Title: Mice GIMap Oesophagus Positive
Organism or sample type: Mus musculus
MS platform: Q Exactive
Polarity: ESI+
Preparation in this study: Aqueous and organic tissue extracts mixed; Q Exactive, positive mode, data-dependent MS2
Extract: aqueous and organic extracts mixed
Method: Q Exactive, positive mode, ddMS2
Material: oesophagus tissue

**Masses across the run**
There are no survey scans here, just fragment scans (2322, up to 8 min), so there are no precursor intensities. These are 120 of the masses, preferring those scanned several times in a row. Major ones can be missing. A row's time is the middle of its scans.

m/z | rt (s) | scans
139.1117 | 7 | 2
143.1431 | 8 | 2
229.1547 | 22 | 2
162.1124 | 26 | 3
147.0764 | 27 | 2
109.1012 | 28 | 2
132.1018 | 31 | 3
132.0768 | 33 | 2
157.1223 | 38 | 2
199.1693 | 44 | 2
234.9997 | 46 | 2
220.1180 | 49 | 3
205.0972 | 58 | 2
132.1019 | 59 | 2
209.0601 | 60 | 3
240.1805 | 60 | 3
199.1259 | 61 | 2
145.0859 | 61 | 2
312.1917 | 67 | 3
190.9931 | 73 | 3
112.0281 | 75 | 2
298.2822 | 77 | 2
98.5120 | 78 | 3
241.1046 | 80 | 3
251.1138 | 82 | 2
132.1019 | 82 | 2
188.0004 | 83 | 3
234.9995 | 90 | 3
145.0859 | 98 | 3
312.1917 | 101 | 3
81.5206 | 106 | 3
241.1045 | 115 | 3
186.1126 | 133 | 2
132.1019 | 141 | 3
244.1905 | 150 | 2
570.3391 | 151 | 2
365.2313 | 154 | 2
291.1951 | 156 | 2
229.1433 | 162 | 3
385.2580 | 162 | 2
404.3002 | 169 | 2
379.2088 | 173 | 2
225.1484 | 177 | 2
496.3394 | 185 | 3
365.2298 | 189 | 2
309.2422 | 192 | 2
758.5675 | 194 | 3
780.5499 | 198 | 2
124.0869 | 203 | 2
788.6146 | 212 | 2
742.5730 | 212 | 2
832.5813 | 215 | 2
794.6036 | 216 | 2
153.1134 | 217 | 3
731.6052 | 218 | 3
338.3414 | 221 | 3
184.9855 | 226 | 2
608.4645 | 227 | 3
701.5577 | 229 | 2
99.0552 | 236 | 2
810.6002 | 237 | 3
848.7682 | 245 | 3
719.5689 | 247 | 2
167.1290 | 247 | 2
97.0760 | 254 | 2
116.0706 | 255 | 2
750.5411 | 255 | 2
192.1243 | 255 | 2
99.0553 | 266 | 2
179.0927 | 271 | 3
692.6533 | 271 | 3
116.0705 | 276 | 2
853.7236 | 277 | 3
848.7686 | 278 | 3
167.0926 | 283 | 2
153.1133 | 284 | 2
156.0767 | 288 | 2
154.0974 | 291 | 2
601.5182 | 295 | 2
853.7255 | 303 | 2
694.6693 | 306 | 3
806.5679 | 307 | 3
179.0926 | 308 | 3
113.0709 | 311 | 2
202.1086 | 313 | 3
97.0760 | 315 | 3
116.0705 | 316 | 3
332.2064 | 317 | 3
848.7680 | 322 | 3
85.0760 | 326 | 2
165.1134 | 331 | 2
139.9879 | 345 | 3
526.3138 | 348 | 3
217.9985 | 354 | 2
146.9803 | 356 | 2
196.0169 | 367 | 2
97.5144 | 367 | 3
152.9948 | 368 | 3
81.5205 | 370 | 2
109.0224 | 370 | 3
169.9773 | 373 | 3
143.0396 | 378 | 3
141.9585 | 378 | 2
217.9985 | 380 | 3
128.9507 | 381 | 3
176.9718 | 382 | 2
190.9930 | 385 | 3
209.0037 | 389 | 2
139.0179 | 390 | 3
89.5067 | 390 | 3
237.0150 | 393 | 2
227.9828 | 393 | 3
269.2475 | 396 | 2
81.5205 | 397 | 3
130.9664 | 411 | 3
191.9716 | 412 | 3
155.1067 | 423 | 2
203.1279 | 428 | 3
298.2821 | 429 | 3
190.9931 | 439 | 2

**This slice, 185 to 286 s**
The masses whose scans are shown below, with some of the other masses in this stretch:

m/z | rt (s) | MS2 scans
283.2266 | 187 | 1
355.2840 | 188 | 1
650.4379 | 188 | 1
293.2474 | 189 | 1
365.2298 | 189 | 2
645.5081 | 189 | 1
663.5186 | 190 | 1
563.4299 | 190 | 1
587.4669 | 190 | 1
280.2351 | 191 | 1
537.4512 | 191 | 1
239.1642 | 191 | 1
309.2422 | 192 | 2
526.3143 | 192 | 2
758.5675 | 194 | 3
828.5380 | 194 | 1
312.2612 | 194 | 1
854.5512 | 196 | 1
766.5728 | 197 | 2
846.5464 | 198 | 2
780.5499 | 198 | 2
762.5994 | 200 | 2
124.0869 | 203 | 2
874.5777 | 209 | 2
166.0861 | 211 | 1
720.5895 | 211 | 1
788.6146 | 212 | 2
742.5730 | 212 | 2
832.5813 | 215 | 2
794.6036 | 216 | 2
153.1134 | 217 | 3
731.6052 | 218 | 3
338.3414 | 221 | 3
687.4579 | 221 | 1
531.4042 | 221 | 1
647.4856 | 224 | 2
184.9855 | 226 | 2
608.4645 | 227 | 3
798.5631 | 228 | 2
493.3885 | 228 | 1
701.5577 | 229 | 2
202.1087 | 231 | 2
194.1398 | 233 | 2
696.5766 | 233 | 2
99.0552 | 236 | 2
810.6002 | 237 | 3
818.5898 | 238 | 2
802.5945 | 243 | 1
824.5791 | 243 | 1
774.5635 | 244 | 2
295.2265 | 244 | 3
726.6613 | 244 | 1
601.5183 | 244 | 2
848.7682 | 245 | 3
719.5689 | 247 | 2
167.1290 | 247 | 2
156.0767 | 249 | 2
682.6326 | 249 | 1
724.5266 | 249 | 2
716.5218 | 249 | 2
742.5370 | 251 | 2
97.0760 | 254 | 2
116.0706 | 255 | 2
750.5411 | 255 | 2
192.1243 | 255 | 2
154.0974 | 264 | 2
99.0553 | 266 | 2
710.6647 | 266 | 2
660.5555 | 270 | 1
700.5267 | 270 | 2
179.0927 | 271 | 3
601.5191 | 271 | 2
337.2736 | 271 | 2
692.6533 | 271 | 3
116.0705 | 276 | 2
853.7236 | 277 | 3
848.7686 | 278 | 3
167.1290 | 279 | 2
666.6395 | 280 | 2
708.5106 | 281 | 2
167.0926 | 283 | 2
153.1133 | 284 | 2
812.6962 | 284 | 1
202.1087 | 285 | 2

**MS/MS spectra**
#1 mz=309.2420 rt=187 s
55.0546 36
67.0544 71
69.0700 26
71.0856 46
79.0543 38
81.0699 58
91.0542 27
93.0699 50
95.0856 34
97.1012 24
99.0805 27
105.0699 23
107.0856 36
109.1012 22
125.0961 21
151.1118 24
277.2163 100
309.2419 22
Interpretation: A weak lead: FA 18:3;O methyl ester, C19H32O3, [M+H]+.
Assigned peaks:
- 309.2419 C19H33O3+ precursor
- 277.2163 C18H29O2+ (loss of CH4O)
- 151.1118 C10H15O+ (loss of C9H18O2)
- 125.0961 C8H13O+ (loss of C11H20O2)
- 109.1012 C8H13+
- 107.0856 C8H11+
- 105.0699 C8H9+
- 99.0805 C6H11O+
- 97.1012 C7H13+
- 95.0856 C7H11+
- 93.0699 C7H9+
- 91.0542 C7H7+
- 81.0699 C6H9+
- 79.0543 C6H7+
- 71.0856 C5H11+
- 69.0700 C5H9+
- 67.0544 C5H7+
- 55.0546 C4H7+

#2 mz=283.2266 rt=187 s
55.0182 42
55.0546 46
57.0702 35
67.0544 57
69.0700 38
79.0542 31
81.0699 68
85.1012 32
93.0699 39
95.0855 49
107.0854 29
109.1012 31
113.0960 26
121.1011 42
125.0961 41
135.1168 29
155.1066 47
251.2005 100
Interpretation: A weak lead: FA 16:2;O methyl ester, C17H30O3, [M+H]+.
Assigned peaks:
- 251.2005 C16H27O2+ (loss of CH4O)
- 155.1066 C9H15O2+ (loss of C8H16O)
- 135.1168 C10H15+ (loss of C7H16O3)
- 125.0961 C8H13O+ (loss of C9H18O2)
- 121.1011 C9H13+ (loss of C8H18O3)
- 113.0960 C7H13O+ (loss of C10H18O2)
- 109.1012 C8H13+ (loss of C9H18O3)
- 107.0854 C8H11+ (loss of C9H20O3)
- 95.0855 C7H11+ (loss of C10H20O3)
- 93.0699 C7H9+ (loss of C10H22O3)
- 85.1012 C6H13+ (loss of C11H18O3)
- 81.0699 C6H9+
- 79.0542 C6H7+
- 69.0700 C5H9+
- 67.0544 C5H7+
- 57.0702 C4H9+
- 55.0546 C4H7+
- 55.0182 C3H3O+

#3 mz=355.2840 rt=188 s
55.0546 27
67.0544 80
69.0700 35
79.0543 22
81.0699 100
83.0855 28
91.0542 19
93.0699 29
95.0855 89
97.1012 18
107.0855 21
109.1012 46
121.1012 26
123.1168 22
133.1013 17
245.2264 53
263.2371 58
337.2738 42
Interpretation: Ion C21H39O4+, likely [M+H]+ of C21H38O4; structure open.
Assigned peaks:
- 337.2738 C21H37O3+ (loss of H2O)
- 263.2371 C18H31O+ (loss of C3H8O3)
- 245.2264 C18H29+
- 133.1013 C10H13+
- 123.1168 C9H15+
- 121.1012 C9H13+
- 109.1012 C8H13+
- 107.0855 C8H11+
- 97.1012 C7H13+
- 95.0855 C7H11+
- 93.0699 C7H9+
- 91.0542 C7H7+
- 83.0855 C6H11+
- 81.0699 C6H9+
- 79.0543 C6H7+
- 69.0700 C5H9+
- 67.0544 C5H7+
- 55.0546 C4H7+

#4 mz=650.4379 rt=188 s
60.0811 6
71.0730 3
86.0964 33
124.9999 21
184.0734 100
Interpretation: Likely the lipid PC 25:1;O (C33H65NO9P, [M]+).
Assigned peaks:
- 184.0734 C5H15NO4P+
- 124.9999 C2H6O4P+
- 86.0964 C5H12N+
- 60.0811 C3H10N+

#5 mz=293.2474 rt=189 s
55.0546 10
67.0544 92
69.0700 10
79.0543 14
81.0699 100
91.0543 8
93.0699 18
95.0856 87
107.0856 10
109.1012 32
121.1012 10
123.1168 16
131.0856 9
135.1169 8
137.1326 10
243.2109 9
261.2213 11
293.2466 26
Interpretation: A weak lead: FA 18:3 methyl ester, C19H32O2, [M+H]+.
Assigned peaks:
- 293.2466 C19H33O2+ precursor
- 261.2213 C18H29O+ (loss of CH4O)
- 243.2109 C18H27+
- 137.1326 C10H17+ (loss of C9H16O2)
- 135.1169 C10H15+ (loss of C9H18O2)
- 131.0856 C10H11+
- 123.1168 C9H15+ (loss of C10H18O2)
- 121.1012 C9H13+ (loss of C10H20O2)
- 109.1012 C8H13+ (loss of C11H20O2)
- 107.0856 C8H11+ (loss of C11H22O2)
- 95.0856 C7H11+ (loss of C12H22O2)
- 93.0699 C7H9+
- 91.0543 C7H7+
- 81.0699 C6H9+
- 79.0543 C6H7+
- 69.0700 C5H9+
- 67.0544 C5H7+
- 55.0546 C4H7+

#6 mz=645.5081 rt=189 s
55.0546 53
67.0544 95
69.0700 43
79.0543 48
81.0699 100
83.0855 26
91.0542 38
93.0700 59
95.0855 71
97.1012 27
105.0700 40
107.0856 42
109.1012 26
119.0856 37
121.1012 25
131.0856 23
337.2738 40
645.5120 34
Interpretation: Best ion formula, uncertain: C40H69O6+.
Assigned peaks:
- 645.5120 C40H69O6+ precursor
- 337.2738 C21H37O3+
- 131.0856 C10H11+
- 121.1012 C9H13+
- 119.0856 C9H11+
- 109.1012 C8H13+
- 107.0856 C8H11+
- 105.0700 C8H9+
- 97.1012 C7H13+
- 95.0855 C7H11+
- 93.0700 C7H9+
- 91.0542 C7H7+
- 83.0855 C6H11+
- 81.0699 C6H9+
- 79.0543 C6H7+
- 69.0700 C5H9+
- 67.0544 C5H7+
- 55.0546 C4H7+

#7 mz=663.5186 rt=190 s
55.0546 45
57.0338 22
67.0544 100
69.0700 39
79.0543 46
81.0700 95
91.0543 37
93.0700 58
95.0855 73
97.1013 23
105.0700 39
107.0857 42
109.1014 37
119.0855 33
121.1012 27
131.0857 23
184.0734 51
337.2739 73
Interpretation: Fragments with one fitting formula: 131.0857 C10H11+, 121.1012 C9H13+, 119.0855 C9H11+, 109.1014 C8H13+, 107.0857 C8H11+, 105.0700 C8H9+, 97.1013 C7H13+, 95.0855 C7H11+, 93.0700 C7H9+, 91.0543 C7H7+, 81.0700 C6H9+, 79.0543 C6H7+, 69.0700 C5H9+, 67.0544 C5H7+, 57.0338 C3H5O+, 55.0546 C4H7+. Commonly read as 91.0543 (benzyl or tropylium), though other structures fit. No formula scored well. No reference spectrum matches.

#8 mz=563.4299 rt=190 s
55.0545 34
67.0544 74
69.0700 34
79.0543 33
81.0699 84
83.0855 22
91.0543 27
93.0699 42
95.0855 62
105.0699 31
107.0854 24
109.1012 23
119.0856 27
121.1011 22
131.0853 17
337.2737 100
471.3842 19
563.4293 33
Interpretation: Best ion formula, uncertain: C34H59O6+.
Assigned peaks:
- 563.4293 C34H59O6+ precursor
- 471.3842 C31H51O3+ (loss of C3H8O3)
- 337.2737 C21H37O3+
- 131.0853 C10H11+
- 121.1011 C9H13+
- 119.0856 C9H11+
- 109.1012 C8H13+
- 107.0854 C8H11+
- 105.0699 C8H9+
- 95.0855 C7H11+
- 93.0699 C7H9+
- 91.0543 C7H7+
- 83.0855 C6H11+
- 81.0699 C6H9+
- 79.0543 C6H7+
- 69.0700 C5H9+
- 67.0544 C5H7+
- 55.0545 C4H7+

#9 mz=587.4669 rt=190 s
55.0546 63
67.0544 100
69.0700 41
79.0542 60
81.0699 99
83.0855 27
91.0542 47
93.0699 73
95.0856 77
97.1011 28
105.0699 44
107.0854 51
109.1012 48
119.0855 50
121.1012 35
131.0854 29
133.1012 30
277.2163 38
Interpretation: Best ion formula, uncertain: C37H63O5+.
Assigned peaks:
- 277.2163 C18H29O2+
- 133.1012 C10H13+
- 131.0854 C10H11+
- 121.1012 C9H13+
- 119.0855 C9H11+
- 109.1012 C8H13+
- 107.0854 C8H11+
- 105.0699 C8H9+
- 97.1011 C7H13+
- 95.0856 C7H11+
- 93.0699 C7H9+
- 91.0542 C7H7+
- 83.0855 C6H11+
- 81.0699 C6H9+
- 79.0542 C6H7+
- 69.0700 C5H9+
- 67.0544 C5H7+
- 55.0546 C4H7+

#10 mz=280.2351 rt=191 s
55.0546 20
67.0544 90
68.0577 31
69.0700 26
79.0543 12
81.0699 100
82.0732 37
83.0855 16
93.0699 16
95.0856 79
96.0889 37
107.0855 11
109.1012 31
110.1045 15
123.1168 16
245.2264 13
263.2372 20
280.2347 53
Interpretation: The ion is C18H31O2+. Likely class: Fatty Acyls. What was isolated is the M+1 isotope of that ion.

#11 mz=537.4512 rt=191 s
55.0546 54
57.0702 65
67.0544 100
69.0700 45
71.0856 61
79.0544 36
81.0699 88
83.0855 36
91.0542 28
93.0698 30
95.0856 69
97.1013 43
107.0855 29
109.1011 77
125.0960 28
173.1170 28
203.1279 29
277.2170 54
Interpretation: Best ion formula, uncertain: C33H61O5+.
Assigned peaks:
- 277.2170 C18H29O2+
- 203.1279 C10H19O4+
- 173.1170 C9H17O3+
- 125.0960 C8H13O+
- 109.1011 C8H13+
- 107.0855 C8H11+
- 97.1013 C7H13+
- 95.0856 C7H11+
- 93.0698 C7H9+
- 91.0542 C7H7+
- 83.0855 C6H11+
- 81.0699 C6H9+
- 79.0544 C6H7+
- 71.0856 C5H11+
- 69.0700 C5H9+
- 67.0544 C5H7+
- 57.0702 C4H9+
- 55.0546 C4H7+

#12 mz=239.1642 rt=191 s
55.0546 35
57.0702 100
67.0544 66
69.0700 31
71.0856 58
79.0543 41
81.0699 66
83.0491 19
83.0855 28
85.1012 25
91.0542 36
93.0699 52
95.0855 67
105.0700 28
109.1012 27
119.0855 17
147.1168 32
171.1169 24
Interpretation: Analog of FA 18:3;O; mass difference -56.0626, -C4H8. (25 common, 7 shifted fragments) That gives C14H22O3 ([M+H]+). The link is tentative.
Assigned peaks:
- 171.1169 C13H15+
- 147.1168 C11H15+ (loss of C3H8O3)
- 119.0855 C9H11+ (loss of C5H12O3)
- 109.1012 C8H13+ (loss of C6H10O3)
- 105.0700 C8H9+ (loss of C6H14O3)
- 95.0855 C7H11+ (loss of C7H12O3)
- 93.0699 C7H9+ (loss of C7H14O3)
- 91.0542 C7H7+ (loss of C7H16O3)
- 85.1012 C6H13+ (loss of C8H10O3)
- 83.0855 C6H11+ (loss of C8H12O3)
- 83.0491 C5H7O+ (loss of C9H16O2)
- 81.0699 C6H9+ (loss of C8H14O3)
- 79.0543 C6H7+ (loss of C8H16O3)
- 71.0856 C5H11+ (loss of C9H12O3)
- 69.0700 C5H9+ (loss of C9H14O3)
- 67.0544 C5H7+ (loss of C9H16O3)
- 57.0702 C4H9+ (loss of C10H14O3)
- 55.0546 C4H7+ (loss of C10H16O3)

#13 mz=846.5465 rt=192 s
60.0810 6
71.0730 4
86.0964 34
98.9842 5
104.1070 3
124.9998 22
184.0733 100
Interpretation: A weak lead: PC 36:4;O4, C44H80NO12P, [M+H]+.
Assigned peaks:
- 184.0733 C5H15NO4P+
- 124.9998 C2H6O4P+
- 98.9842 H4O4P+
- 86.0964 C5H12N+
- 60.0810 C3H10N+

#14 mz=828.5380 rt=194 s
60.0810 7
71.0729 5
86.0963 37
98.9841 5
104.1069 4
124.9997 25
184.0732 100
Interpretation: Appears at about the same time as scan 13, and the two masses fit one molecule, C44H80NO12P, as [M+H]+ there and [M+H-H2O]+ here. That would make the ion C44H79NO11P+.
Assigned peaks:
- 184.0732 C5H15NO4P+
- 124.9997 C2H6O4P+
- 104.1069 C5H14NO+
- 98.9841 H4O4P+
- 86.0963 C5H12N+
- 60.0810 C3H10N+

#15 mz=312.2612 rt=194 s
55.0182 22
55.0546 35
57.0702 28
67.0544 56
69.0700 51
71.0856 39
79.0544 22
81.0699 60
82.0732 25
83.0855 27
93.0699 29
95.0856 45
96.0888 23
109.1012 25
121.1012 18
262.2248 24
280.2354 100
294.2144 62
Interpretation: The ion is C19H35O3+. What was isolated is the M+1 isotope of that ion.

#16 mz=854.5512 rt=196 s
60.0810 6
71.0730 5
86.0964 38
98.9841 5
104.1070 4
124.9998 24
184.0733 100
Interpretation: A weak lead: PC 38:6;O3, C46H80NO11P, [M+H]+.
Assigned peaks:
- 184.0733 C5H15NO4P+
- 124.9998 C2H6O4P+
- 98.9841 H4O4P+
- 86.0964 C5H12N+
- 60.0810 C3H10N+

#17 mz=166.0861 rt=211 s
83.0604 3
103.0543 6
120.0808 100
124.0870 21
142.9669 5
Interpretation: The ion is C9H12NO2+. Likely class: Carboxylic acids and derivatives.
Assigned peaks:
- 120.0808 C8H10N+ (loss of CH2O2)
- 103.0543 C8H7+ (loss of CH5NO2)

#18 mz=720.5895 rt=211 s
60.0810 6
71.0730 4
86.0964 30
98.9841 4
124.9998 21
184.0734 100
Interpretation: Level 3: PC O-32:0 | C40H82NO7P | [M+H]+.
Assigned peaks:
- 184.0734 C5H15NO4P+
- 124.9998 C2H6O4P+
- 86.0964 C5H12N+
- 60.0810 C3H10N+

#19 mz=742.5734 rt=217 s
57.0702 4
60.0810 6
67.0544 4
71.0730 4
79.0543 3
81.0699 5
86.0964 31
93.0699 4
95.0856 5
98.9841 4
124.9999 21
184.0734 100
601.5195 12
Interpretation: Comes out with scan 18, and together they fit one molecule, C40H82NO7P, as [M+H]+ there and [M+Na]+ here. Without that clue: Level 3: PC O-34:3 | C42H80NO7P | [M+H]+.
Assigned peaks:
- 601.5195 C39H69O4+
- 184.0734 C5H15NO4P+
- 124.9999 C2H6O4P+
- 98.9841 H4O4P+
- 95.0856 C7H11+
- 93.0699 C7H9+
- 86.0964 C5H12N+
- 81.0699 C6H9+
- 67.0544 C5H7+
- 60.0810 C3H10N+
- 57.0702 C4H9+

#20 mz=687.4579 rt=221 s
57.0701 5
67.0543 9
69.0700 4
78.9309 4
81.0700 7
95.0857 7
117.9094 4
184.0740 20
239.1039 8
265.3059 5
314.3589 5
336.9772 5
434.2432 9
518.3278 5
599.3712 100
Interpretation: Fragments with one fitting formula: 95.0857 C7H11+, 81.0700 C6H9+, 67.0543 C5H7+, 57.0701 C4H9+. No formula scored well. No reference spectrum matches.

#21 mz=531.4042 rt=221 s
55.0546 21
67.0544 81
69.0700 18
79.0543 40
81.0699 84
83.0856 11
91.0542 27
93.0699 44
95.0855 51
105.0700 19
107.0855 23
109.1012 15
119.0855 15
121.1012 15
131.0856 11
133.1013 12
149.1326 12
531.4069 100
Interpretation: The ion is C33H55O5+.
Assigned peaks:
- 531.4069 C33H55O5+ precursor
- 149.1326 C11H17+
- 133.1013 C10H13+
- 131.0856 C10H11+
- 121.1012 C9H13+
- 119.0855 C9H11+
- 109.1012 C8H13+
- 107.0855 C8H11+
- 105.0700 C8H9+
- 95.0855 C7H11+
- 93.0699 C7H9+
- 91.0542 C7H7+
- 83.0856 C6H11+
- 81.0699 C6H9+
- 79.0543 C6H7+
- 69.0700 C5H9+
- 67.0544 C5H7+
- 55.0546 C4H7+

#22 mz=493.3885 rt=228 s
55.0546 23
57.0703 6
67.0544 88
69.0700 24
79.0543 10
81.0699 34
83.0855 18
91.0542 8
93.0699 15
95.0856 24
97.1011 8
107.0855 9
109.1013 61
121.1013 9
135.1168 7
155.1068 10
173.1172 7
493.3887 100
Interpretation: The ion is C30H53O5+.
Assigned peaks:
- 493.3887 C30H53O5+ precursor
- 173.1172 C9H17O3+
- 155.1068 C9H15O2+
- 135.1168 C10H15+
- 121.1013 C9H13+
- 109.1013 C8H13+
- 107.0855 C8H11+
- 97.1011 C7H13+
- 95.0856 C7H11+
- 93.0699 C7H9+
- 91.0542 C7H7+
- 83.0855 C6H11+
- 81.0699 C6H9+
- 79.0543 C6H7+
- 69.0700 C5H9+
- 67.0544 C5H7+
- 57.0703 C4H9+
- 55.0546 C4H7+

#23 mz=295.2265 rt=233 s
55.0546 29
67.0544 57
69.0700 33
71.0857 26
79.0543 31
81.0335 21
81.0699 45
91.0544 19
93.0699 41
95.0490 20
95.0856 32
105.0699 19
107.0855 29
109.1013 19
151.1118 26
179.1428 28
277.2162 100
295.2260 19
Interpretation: Ion C18H31O3+, likely [M+H]+ of C18H30O3; structure open. Likely class: Fatty Acyls.
Assigned peaks:
- 295.2260 C18H31O3+ precursor
- 277.2162 C18H29O2+ (loss of H2O)
- 179.1428 C12H19O+ (loss of C6H12O2)
- 151.1118 C10H15O+ (loss of C8H16O2)
- 109.1013 C8H13+ (loss of C10H18O3)
- 107.0855 C8H11+ (loss of C10H20O3)
- 105.0699 C8H9+ (loss of C10H22O3)
- 95.0856 C7H11+
- 95.0490 C6H7O+
- 93.0699 C7H9+
- 91.0544 C7H7+
- 81.0699 C6H9+
- 81.0335 C5H5O+
- 79.0543 C6H7+
- 71.0857 C5H11+
- 69.0700 C5H9+
- 67.0544 C5H7+
- 55.0546 C4H7+

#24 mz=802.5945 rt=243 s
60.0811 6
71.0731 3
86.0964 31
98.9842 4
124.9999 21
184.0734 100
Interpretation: Lipid PC 36:2;O (C44H84NO9P, [M+H]+); chains and positions are not fixed.
Assigned peaks:
- 184.0734 C5H15NO4P+
- 124.9999 C2H6O4P+
- 86.0964 C5H12N+
- 60.0811 C3H10N+

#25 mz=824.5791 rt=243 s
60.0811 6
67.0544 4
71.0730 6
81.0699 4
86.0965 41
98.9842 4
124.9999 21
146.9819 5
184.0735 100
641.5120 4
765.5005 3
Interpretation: Appears at about the same time as scan 24, and together they fit one molecule, C44H84NO9P, as [M+H]+ there and [M+Na]+ here. So this ion is probably C44H84NNaO9P+.
Assigned peaks:
- 146.9819 C2H5NaO4P+
- 86.0965 C5H12N+
- 60.0811 C3H10N+

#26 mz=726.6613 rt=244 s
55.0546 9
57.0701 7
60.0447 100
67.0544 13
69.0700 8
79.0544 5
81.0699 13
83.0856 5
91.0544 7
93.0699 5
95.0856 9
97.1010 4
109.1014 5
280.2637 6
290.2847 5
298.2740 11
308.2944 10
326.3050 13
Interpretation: Formula only (level 4): ion C44H88NO6+; adduct uncertain.
Assigned peaks:
- 326.3050 C20H40NO2+
- 308.2944 C20H38NO+
- 298.2740 C18H36NO2+
- 290.2847 C20H36N+
- 280.2637 C18H34NO+
- 109.1014 C8H13+
- 97.1010 C7H13+
- 95.0856 C7H11+
- 93.0699 C7H9+
- 91.0544 C7H7+
- 83.0856 C6H11+
- 81.0699 C6H9+
- 79.0544 C6H7+
- 69.0700 C5H9+
- 67.0544 C5H7+
- 57.0701 C4H9+
- 55.0546 C4H7+

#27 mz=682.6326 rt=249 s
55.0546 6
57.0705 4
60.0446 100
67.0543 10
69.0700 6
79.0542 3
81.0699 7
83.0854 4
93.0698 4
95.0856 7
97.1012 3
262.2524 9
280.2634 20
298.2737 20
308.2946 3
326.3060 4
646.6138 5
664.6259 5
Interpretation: The ion is C42H84NO5+. Likely class: Sphingolipids.
Assigned peaks:
- 664.6259 C42H82NO4+ (loss of H2O)
- 646.6138 C42H80NO3+ (loss of 2 H2O)
- 298.2737 C18H36NO2+
- 280.2634 C18H34NO+
- 262.2524 C18H32N+
- 95.0856 C7H11+
- 81.0699 C6H9+
- 69.0700 C5H9+
- 67.0543 C5H7+
- 60.0446 C2H6NO+
- 57.0705 C4H9+
- 55.0546 C4H7+

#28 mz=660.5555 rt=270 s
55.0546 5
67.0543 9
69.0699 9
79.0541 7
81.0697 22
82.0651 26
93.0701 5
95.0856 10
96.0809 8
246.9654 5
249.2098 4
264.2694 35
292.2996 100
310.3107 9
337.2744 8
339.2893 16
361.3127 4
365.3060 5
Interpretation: Best ion formula, uncertain: C39H75NNaO5+. Another ion of the same compound would help confirm this.
Assigned peaks:
- 365.3060 C23H41O3+
- 339.2893 C21H39O3+
- 337.2744 C21H37O3+
- 310.3107 C20H40NO+
- 292.2996 C20H38N+
- 264.2694 C18H34N+
- 96.0809 C6H10N+
- 95.0856 C7H11+
- 93.0701 C7H9+
- 82.0651 C5H8N+
- 81.0697 C6H9+
- 79.0541 C6H7+
- 69.0699 C5H9+
- 67.0543 C5H7+
- 55.0546 C4H7+

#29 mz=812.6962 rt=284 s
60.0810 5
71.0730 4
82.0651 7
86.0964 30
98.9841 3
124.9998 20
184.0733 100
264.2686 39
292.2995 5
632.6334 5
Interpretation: hexosylceramide; HexCer 18:1;O2/24:0; C48H93NO8; [M+H]+. Double-bond positions are not determined.
Assigned peaks:
- 632.6334 C42H82NO2+ (loss of C6H12O6)
- 292.2995 C20H38N+
- 264.2686 C18H34N+
- 82.0651 C5H8N+

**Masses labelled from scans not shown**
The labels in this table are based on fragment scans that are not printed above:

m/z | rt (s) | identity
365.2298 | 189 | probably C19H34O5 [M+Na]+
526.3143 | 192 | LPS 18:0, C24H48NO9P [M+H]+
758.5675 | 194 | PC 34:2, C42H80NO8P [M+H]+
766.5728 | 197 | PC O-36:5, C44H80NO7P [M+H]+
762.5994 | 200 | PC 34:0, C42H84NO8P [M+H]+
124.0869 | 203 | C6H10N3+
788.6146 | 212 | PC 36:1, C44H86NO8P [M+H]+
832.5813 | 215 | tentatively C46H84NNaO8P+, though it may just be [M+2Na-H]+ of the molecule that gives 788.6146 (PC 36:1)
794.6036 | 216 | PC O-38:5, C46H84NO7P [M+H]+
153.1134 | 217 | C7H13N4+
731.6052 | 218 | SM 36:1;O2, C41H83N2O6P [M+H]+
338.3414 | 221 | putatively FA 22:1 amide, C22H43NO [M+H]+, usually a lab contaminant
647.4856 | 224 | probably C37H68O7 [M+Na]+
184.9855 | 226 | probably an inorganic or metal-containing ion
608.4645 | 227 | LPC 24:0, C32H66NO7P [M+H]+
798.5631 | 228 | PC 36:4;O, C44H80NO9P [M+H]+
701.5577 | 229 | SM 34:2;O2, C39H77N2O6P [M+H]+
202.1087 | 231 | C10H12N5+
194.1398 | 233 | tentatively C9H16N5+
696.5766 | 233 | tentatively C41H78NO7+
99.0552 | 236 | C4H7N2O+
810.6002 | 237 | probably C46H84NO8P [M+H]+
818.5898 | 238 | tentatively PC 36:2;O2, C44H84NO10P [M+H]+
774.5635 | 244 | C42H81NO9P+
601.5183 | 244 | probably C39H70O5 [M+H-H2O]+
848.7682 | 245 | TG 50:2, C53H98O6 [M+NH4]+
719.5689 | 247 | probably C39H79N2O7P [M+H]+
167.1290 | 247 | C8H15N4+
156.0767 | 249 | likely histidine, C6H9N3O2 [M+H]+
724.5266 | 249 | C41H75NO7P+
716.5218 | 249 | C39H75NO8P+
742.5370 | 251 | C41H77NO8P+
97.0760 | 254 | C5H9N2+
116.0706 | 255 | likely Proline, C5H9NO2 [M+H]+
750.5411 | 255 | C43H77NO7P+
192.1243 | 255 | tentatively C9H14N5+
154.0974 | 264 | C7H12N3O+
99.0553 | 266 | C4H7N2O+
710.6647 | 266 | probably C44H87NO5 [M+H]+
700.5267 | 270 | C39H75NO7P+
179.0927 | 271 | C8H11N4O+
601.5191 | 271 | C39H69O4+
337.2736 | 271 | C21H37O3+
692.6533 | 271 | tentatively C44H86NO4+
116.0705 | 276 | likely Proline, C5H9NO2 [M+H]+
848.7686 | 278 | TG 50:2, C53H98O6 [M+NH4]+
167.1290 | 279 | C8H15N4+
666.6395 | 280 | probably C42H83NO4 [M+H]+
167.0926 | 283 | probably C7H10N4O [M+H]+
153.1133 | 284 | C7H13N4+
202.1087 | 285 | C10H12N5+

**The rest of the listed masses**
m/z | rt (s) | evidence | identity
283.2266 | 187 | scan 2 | tentatively FA 16:2;O methyl ester, C17H30O3 [M+H]+
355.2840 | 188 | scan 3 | probably C21H38O4 [M+H]+
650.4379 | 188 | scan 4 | likely PC 25:1;O, C33H65NO9P [M]+
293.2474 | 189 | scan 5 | tentatively FA 18:3 methyl ester, C19H32O2 [M+H]+
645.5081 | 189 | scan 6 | tentatively C40H69O6+
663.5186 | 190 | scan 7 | not assigned
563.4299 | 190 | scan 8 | tentatively C34H59O6+
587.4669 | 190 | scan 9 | tentatively C37H63O5+
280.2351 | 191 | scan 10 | perhaps an isotope peak of C18H31O2+
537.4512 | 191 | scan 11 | tentatively C33H61O5+
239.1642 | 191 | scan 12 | probably C14H22O3 [M+H]+
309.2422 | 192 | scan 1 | tentatively FA 18:3;O methyl ester, C19H32O3 [M+H]+
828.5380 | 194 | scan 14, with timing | probably [M+H-H2O]+ of the molecule that gives 846.5464 (tentatively PC 36:4;O4)
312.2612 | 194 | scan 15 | perhaps an isotope peak of C19H35O3+
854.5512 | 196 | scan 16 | tentatively PC 38:6;O3, C46H80NO11P [M+H]+
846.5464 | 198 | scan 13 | tentatively PC 36:4;O4, C44H80NO12P [M+H]+
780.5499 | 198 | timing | probably [M+Na]+ of the molecule that gives 758.5675 (PC 34:2)
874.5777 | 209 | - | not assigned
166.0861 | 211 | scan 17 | C9H12NO2+
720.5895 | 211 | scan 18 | PC O-32:0, C40H82NO7P [M+H]+
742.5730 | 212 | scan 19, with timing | PC O-34:3, C42H80NO7P [M+H]+, though it may just be [M+Na]+ of the molecule that gives 720.5895 (PC O-32:0)
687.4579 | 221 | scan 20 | not assigned
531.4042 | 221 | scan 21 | C33H55O5+
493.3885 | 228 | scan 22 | C30H53O5+
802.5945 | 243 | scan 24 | PC 36:2;O, C44H84NO9P [M+H]+
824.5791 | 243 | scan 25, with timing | probably [M+Na]+ of the molecule that gives 802.5945 (PC 36:2;O)
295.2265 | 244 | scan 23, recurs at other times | probably C18H30O3 [M+H]+ (perhaps background, or a peak's tail)
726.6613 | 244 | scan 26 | C44H88NO6+
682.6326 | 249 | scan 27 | C42H84NO5+
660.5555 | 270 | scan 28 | tentatively C39H75NNaO5+
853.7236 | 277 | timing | probably [M+Na]+ of the molecule that gives 848.7686 (TG 50:2)
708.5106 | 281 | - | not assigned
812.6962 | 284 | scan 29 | HexCer 18:1;O2/24:0, C48H93NO8 [M+H]+

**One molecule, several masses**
- At 194 s, 2 masses probably come from one molecule, PC 34:2 (C42H80NO8P): 758.5675 [M+H]+ and 780.5499 [M+Na]+.
- At 198 s, 2 masses probably come from one molecule, tentatively PC 36:4;O4 (C44H80NO12P): 846.5464 [M+H]+ and 828.5380 [M+H-H2O]+.
- At 243 s, 2 masses probably come from one molecule, PC 36:2;O (C44H84NO9P): 802.5945 [M+H]+ and 824.5791 [M+Na]+.
- At 278 s, 2 masses probably come from one molecule, TG 50:2 (C53H98O6): 848.7686 [M+NH4]+ and 853.7236 [M+Na]+.